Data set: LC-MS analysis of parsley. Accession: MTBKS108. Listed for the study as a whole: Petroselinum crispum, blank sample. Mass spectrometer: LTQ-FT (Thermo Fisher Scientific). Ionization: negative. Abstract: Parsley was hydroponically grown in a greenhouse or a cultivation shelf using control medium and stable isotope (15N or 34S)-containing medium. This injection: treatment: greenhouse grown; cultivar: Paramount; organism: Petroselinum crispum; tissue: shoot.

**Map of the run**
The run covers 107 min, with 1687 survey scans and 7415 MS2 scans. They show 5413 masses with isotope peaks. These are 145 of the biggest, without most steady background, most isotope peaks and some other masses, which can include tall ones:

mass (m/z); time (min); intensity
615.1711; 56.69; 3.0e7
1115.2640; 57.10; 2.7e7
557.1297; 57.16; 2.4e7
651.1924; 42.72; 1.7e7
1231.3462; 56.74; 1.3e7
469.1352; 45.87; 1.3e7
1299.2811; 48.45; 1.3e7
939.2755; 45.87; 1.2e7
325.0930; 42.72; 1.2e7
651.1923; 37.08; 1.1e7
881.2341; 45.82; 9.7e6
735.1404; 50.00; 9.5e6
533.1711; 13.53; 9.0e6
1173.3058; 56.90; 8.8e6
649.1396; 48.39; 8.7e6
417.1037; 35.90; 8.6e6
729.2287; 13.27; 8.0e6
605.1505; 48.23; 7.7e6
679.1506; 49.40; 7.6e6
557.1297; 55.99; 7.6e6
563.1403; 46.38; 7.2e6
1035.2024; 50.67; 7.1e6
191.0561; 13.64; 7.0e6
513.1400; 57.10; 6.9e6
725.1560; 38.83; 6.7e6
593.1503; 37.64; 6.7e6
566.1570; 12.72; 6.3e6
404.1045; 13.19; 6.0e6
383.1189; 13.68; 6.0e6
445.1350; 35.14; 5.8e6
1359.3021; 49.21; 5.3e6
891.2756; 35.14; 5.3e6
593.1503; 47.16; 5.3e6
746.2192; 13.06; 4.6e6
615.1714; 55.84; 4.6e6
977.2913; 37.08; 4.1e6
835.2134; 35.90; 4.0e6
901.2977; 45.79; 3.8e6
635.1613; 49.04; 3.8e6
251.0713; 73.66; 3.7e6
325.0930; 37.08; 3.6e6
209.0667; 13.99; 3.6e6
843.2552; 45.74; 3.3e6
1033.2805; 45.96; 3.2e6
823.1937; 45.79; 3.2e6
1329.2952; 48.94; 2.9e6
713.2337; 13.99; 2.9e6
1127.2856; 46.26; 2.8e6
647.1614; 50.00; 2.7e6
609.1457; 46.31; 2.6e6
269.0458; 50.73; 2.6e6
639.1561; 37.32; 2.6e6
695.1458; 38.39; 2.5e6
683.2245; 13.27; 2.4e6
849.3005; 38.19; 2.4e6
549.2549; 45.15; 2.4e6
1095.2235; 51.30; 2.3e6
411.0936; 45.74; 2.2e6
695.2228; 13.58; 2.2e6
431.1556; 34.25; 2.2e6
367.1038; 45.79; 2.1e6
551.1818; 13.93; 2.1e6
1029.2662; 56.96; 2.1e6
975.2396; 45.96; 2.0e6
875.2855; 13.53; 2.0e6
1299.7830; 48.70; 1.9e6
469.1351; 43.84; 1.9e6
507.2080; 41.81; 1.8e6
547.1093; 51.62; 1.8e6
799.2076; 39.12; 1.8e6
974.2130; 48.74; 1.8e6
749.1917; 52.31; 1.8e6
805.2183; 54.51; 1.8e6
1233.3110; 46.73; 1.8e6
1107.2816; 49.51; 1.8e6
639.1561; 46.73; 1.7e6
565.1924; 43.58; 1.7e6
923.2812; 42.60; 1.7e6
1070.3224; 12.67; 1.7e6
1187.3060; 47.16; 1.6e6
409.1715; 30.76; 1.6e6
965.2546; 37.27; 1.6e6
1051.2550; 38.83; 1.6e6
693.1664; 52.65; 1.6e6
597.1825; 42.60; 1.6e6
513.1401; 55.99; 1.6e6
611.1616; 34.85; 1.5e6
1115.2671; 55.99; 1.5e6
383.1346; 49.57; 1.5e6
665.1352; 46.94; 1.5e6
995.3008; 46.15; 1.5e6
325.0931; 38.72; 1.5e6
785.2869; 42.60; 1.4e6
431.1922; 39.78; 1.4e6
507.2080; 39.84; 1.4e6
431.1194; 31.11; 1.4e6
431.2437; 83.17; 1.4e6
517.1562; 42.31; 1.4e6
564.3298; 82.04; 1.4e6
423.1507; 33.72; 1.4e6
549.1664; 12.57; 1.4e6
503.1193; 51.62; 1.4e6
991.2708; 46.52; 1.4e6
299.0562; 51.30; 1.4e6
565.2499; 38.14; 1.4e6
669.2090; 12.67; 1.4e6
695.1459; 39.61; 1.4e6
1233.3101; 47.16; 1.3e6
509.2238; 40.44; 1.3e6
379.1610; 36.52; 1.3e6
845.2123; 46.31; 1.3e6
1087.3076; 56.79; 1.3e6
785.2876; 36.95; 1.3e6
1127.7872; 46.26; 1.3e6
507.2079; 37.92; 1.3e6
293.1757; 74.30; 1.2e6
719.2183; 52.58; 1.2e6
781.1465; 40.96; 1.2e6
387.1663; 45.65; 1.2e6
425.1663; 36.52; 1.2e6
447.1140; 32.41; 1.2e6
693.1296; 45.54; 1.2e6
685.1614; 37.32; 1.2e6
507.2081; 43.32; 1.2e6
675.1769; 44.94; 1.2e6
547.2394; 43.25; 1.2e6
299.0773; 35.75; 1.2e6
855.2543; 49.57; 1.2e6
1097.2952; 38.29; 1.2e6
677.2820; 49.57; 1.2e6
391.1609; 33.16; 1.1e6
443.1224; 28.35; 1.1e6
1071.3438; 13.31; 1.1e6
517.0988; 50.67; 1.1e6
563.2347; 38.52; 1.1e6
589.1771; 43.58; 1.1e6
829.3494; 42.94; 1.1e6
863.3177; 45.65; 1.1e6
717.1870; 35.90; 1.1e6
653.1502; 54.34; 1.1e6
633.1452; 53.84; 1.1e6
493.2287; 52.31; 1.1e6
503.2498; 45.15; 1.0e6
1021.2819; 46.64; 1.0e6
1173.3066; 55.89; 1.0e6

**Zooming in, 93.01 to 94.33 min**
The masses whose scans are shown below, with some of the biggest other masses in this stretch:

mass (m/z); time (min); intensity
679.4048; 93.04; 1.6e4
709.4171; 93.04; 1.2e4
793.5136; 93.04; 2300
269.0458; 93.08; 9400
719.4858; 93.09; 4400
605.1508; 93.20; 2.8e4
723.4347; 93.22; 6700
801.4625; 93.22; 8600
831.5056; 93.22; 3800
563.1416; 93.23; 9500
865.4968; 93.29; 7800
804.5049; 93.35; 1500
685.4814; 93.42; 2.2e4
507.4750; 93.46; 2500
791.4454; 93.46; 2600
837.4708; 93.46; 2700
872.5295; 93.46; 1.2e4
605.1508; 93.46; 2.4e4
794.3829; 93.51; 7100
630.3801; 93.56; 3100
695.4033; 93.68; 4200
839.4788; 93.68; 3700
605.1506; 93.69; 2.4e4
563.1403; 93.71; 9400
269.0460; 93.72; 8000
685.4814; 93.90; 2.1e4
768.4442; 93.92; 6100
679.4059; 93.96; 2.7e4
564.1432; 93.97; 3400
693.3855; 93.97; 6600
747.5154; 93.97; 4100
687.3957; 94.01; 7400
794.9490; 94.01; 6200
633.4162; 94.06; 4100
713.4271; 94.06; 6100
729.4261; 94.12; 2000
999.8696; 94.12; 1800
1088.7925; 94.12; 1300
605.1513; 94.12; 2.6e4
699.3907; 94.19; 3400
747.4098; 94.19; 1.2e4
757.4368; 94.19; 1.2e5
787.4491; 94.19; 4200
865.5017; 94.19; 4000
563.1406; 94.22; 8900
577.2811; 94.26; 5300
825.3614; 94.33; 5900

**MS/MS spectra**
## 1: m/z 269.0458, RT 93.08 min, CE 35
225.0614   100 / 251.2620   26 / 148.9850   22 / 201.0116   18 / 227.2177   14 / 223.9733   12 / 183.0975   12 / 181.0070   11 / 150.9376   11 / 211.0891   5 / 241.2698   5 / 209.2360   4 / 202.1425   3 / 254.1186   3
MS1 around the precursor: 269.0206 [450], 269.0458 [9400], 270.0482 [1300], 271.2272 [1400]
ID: Tentative composition C15H9O5-. Much of the strong signal is not assigned to this ion.

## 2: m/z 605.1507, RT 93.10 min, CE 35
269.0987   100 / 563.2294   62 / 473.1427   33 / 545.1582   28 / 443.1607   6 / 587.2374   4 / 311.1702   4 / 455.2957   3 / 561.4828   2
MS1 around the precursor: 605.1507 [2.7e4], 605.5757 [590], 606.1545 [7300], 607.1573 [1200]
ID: Tentative composition C28H29O15-. This scan alone may not settle the call.

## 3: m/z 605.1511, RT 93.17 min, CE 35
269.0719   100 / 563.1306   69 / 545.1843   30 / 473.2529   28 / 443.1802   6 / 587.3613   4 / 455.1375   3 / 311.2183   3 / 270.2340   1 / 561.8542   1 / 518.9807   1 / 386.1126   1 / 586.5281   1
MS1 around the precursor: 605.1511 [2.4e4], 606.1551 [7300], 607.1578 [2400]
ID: Tentative composition C28H29O15-. This scan alone may not settle the call. Much of the strong signal is not assigned to this ion.

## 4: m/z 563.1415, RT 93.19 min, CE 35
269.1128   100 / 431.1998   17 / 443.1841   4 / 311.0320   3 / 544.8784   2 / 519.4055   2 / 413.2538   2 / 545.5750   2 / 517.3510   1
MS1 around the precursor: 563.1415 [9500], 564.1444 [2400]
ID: The ion is C26H27O14-. This scan alone may not settle the call. Much of the strong signal is not assigned to this ion.

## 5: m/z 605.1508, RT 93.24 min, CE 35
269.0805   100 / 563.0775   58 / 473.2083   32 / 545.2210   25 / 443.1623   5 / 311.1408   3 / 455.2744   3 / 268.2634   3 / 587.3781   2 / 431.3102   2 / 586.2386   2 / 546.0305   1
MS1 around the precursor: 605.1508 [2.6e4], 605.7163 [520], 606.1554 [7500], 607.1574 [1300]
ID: Tentative composition C28H29O15-. This scan alone may not settle the call. Much of the strong signal is not assigned to this ion.

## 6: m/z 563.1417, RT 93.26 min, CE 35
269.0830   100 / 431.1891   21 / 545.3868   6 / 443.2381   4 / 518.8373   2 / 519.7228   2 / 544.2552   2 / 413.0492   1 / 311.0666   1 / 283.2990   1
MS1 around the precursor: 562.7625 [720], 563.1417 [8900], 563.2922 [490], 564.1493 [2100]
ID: The ion is C26H27O14-. This scan alone may not settle the call. Estimated probability 0.97.
Structure candidates for C26H28O14 [M-H]-, most likely first:
Apiin, O=c1cc(-c2ccc(O)cc2)oc2cc(OC3OC(CO)C(O)C(O)C3OC3OCC(O)(CO)C3O)cc(O)c12, p=12%
O=c1cc(-c2ccc(O)cc2)oc2cc(OC3OC(CO)C(OC4OCC(O)(CO)C4O)C(O)C3O)cc(O)c12, p=3%
not listed, p=85%
Peak formulas, by exact mass:
269.0830: C16H13O4-

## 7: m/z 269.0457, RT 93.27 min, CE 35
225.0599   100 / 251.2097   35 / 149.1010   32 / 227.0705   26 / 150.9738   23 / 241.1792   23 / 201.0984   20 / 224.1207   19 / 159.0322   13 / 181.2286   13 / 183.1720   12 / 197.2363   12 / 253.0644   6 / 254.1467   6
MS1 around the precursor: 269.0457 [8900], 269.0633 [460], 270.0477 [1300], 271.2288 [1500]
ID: Tentative composition C15H9O5-. Much of the strong signal is not assigned to this ion.

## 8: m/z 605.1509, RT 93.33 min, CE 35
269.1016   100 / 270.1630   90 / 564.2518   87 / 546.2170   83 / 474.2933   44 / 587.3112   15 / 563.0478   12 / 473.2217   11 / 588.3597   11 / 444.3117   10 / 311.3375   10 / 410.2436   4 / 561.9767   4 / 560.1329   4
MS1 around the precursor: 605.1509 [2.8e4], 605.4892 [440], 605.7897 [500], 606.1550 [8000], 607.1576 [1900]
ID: The ion is C28H29O15-. This scan alone may not settle the call. Much of the strong signal is not assigned to this ion.

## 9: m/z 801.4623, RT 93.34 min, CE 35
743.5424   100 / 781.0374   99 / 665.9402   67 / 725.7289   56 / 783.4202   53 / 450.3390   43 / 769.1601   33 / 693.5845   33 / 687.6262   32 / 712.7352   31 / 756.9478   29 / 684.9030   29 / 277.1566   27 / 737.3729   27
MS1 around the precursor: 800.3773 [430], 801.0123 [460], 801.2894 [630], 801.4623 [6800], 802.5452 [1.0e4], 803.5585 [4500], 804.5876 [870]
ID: Tentative composition C41H69O15-. This scan alone may not settle the call. Much of the strong signal is not assigned to this ion.

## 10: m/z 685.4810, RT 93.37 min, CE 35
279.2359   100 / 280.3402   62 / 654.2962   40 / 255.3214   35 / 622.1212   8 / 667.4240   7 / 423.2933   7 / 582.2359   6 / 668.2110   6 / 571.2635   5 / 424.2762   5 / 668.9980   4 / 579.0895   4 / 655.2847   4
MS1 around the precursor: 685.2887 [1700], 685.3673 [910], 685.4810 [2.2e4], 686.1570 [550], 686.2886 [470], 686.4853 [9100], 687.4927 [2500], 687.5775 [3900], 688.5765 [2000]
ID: Tentative composition C38H70O8P-. Much of the strong signal is not assigned to this ion.

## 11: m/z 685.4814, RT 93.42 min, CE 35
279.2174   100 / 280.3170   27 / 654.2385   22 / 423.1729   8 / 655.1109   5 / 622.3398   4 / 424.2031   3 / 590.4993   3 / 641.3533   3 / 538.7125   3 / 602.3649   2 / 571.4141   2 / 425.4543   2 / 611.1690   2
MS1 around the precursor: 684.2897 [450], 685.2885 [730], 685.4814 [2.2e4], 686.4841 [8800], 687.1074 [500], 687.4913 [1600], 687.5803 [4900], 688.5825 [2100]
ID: Tentatively CCCCCC=CCC=CCCCCCCCC(=O)OC(COC(=O)CCCCCCCCCCCCCCC)COP(=O)(O)OC or a related isomer (C38H71O8P, [M-H]-). This scan alone may not settle the call. Estimated probability 0.69.
Peak formulas, by exact mass:
279.2174: C14H31O5-

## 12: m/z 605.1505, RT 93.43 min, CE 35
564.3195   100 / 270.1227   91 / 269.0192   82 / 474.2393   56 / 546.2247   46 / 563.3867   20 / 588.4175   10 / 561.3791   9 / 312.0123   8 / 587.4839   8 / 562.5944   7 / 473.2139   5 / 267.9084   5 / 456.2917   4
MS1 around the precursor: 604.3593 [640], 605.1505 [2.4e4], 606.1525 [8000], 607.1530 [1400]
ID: Tentative composition C28H29O15-. This scan alone may not settle the call. Much of the strong signal is not assigned to this ion.

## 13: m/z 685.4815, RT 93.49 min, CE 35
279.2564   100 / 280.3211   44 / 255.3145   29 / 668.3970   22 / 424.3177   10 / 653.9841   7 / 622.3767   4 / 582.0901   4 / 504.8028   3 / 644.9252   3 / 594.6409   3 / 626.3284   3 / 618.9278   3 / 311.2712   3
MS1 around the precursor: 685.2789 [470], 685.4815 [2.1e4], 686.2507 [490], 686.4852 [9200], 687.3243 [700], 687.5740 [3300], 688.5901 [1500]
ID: Tentative composition C38H70O8P-. This scan alone may not settle the call. Much of the strong signal is not assigned to this ion.

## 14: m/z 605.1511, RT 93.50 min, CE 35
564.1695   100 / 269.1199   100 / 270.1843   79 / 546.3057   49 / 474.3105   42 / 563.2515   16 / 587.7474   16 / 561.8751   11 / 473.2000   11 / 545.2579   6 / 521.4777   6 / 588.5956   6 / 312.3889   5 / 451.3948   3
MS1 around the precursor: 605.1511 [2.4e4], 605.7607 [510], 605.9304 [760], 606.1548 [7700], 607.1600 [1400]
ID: Tentative composition C28H29O15-. This scan alone may not settle the call. Much of the strong signal is not assigned to this ion.

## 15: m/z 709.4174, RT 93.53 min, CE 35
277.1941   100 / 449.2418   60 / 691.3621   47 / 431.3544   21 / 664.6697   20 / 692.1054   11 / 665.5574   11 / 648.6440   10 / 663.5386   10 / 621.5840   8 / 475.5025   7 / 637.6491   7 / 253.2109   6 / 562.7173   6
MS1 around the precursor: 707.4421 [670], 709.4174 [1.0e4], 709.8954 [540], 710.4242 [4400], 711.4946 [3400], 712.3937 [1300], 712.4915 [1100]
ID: Tentative composition C38H61O12-.

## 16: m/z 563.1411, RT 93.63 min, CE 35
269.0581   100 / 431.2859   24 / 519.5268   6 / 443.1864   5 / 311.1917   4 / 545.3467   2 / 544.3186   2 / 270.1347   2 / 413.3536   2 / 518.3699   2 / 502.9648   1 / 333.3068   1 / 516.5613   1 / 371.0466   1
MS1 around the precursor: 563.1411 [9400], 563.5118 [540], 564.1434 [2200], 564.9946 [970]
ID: Tentative composition C26H27O14-. This scan alone may not settle the call. Much of the strong signal is not assigned to this ion.

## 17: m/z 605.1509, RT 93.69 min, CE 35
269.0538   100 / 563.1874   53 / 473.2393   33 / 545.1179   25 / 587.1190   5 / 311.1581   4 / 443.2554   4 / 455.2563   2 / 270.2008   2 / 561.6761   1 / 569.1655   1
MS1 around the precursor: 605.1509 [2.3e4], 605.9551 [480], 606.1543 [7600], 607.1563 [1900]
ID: Tentative composition C28H29O15-. This scan alone may not settle the call. Much of the strong signal is not assigned to this ion.

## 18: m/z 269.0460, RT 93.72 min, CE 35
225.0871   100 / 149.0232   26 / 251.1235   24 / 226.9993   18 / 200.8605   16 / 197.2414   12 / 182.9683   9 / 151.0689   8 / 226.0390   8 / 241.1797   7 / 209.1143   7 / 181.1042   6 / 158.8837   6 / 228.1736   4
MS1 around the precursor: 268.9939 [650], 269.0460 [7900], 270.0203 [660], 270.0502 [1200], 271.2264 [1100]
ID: Tentative composition C15H9O5-. This scan alone may not settle the call. Much of the strong signal is not assigned to this ion.

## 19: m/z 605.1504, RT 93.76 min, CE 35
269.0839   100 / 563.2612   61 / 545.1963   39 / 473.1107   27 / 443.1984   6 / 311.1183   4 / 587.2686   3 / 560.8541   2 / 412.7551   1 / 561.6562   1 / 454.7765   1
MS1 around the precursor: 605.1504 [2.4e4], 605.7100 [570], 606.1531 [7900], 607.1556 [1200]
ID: Tentative composition C28H29O15-. This scan alone may not settle the call.

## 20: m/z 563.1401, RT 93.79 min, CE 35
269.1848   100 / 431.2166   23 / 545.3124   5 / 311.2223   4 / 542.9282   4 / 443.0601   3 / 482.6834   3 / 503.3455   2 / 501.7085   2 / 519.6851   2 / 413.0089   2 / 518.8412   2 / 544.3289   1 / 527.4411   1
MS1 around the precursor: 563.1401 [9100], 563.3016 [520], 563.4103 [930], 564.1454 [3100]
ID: Tentative composition C26H27O14-. This scan alone may not settle the call. Much of the strong signal is not assigned to this ion.

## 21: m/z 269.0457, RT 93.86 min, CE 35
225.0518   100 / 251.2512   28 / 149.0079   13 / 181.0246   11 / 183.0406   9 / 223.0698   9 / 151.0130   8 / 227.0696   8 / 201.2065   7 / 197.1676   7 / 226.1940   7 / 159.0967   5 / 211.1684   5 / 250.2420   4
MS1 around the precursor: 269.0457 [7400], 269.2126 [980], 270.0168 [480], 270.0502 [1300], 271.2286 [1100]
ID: Tentative composition C15H9O5-. Much of the strong signal is not assigned to this ion.

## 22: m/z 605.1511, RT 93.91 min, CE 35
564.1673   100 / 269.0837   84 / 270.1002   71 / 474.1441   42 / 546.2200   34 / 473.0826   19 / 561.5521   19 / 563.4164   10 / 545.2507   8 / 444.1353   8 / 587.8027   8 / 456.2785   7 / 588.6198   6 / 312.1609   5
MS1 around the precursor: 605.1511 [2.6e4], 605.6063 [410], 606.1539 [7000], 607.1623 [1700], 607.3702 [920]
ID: Tentative composition C28H29O15-. This scan alone may not settle the call. Much of the strong signal is not assigned to this ion.

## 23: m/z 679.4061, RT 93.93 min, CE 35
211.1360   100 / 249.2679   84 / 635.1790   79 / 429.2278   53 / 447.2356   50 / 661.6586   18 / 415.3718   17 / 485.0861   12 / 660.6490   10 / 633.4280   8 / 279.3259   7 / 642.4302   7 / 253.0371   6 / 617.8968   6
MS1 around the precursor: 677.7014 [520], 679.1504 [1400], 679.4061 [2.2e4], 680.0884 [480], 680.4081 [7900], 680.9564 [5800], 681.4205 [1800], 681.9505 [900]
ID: Tentative composition C37H59O11-. Much of the strong signal is not assigned to this ion.

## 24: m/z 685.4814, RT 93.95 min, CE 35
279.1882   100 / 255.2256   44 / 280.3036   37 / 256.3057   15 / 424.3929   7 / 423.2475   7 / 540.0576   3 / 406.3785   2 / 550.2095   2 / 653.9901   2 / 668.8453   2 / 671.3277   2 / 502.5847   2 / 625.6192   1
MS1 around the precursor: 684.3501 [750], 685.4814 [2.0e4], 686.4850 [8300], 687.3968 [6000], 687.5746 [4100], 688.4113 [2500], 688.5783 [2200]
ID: Tentative composition C38H70O8P-. Estimated probability 0.55.

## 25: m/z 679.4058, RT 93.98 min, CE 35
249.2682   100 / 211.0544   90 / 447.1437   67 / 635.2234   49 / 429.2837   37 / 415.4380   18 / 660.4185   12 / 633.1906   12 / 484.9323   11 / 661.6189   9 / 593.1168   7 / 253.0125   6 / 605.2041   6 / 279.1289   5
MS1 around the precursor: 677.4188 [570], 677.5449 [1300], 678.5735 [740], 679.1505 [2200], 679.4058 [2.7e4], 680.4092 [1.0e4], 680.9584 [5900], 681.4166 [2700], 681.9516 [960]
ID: Tentative composition C37H59O11-. Much of the strong signal is not assigned to this ion.

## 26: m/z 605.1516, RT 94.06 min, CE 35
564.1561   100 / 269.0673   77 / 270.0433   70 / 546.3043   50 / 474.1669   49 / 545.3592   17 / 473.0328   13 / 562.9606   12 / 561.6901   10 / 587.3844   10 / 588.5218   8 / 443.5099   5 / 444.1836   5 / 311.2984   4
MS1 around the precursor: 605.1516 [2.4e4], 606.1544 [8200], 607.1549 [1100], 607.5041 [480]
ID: Tentative composition C28H29O15-. Much of the strong signal is not assigned to this ion.

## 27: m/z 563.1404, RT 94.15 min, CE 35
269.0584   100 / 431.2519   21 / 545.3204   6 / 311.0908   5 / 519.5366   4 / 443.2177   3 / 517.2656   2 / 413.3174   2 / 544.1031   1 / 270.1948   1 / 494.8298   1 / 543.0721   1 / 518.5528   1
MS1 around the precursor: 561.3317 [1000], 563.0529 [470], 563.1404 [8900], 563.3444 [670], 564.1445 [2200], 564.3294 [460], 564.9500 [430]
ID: Tentative composition C26H27O14-. This scan alone may not settle the call.

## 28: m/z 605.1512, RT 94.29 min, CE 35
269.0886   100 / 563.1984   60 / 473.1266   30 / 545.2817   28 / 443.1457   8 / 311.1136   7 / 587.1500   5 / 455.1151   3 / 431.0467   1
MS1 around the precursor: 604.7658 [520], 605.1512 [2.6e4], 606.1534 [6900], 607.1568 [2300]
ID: Tentative composition C28H29O15-. This scan alone may not settle the call.

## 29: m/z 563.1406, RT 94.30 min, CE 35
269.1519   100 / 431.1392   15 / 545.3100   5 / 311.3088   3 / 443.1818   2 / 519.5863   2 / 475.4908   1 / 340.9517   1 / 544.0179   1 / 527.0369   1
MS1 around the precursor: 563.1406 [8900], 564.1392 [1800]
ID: The ion is C26H27O14-. This scan alone may not settle the call. Much of the strong signal is not assigned to this ion.

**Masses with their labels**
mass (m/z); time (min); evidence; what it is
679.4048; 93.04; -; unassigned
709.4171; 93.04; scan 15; tentatively C38H61O12-
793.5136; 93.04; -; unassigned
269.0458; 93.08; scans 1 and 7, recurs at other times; tentatively C15H9O5- (the spectrum may be mixed) (perhaps background, or a peak's tail)
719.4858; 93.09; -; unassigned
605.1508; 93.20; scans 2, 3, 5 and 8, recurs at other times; tentatively C28H29O15- (perhaps background, or a peak's tail)
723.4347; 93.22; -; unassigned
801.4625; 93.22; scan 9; tentatively C41H69O15- (the spectrum may be mixed)
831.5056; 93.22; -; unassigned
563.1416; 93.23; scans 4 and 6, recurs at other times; probably C26H27O14- (the spectrum may be mixed) (perhaps background, or a peak's tail)
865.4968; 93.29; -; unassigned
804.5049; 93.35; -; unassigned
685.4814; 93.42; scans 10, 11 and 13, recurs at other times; tentatively CCCCCC=CCC=CCCCCCCCC(=O)OC(COC(=O)CCCCCCCCCCCCCCC)COP(=O)(O)OC or an isomer, C38H71O8P [M-H]- (perhaps background, or a peak's tail)
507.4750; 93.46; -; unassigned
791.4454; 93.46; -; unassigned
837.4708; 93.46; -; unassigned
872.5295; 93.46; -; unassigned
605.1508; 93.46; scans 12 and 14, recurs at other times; tentatively C28H29O15- (the spectrum may be mixed) (perhaps background, or a peak's tail)
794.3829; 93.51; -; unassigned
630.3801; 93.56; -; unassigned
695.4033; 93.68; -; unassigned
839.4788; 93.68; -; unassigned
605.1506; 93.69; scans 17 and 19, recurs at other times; tentatively C28H29O15- (the spectrum may be mixed) (perhaps background, or a peak's tail)
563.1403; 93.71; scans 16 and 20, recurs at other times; tentatively C26H27O14- (the spectrum may be mixed) (perhaps background, or a peak's tail)
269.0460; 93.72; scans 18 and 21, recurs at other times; tentatively C15H9O5- (the spectrum may be mixed) (perhaps background, or a peak's tail)
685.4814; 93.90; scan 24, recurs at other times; tentatively C38H70O8P- (perhaps background, or a peak's tail)
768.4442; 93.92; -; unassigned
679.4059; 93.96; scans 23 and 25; tentatively C37H59O11- (the spectrum may be mixed)
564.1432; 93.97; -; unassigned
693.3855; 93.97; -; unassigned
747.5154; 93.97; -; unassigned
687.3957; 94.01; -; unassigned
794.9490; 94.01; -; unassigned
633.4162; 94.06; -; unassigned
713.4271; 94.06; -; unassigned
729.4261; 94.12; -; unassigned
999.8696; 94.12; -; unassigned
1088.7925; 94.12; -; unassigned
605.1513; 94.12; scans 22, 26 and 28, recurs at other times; tentatively C28H29O15- (the spectrum may be mixed) (perhaps background, or a peak's tail)
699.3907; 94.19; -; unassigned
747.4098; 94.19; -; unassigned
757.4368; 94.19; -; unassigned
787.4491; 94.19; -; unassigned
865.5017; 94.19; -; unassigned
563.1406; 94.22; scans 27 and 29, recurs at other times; tentatively C26H27O14- (perhaps background, or a peak's tail)
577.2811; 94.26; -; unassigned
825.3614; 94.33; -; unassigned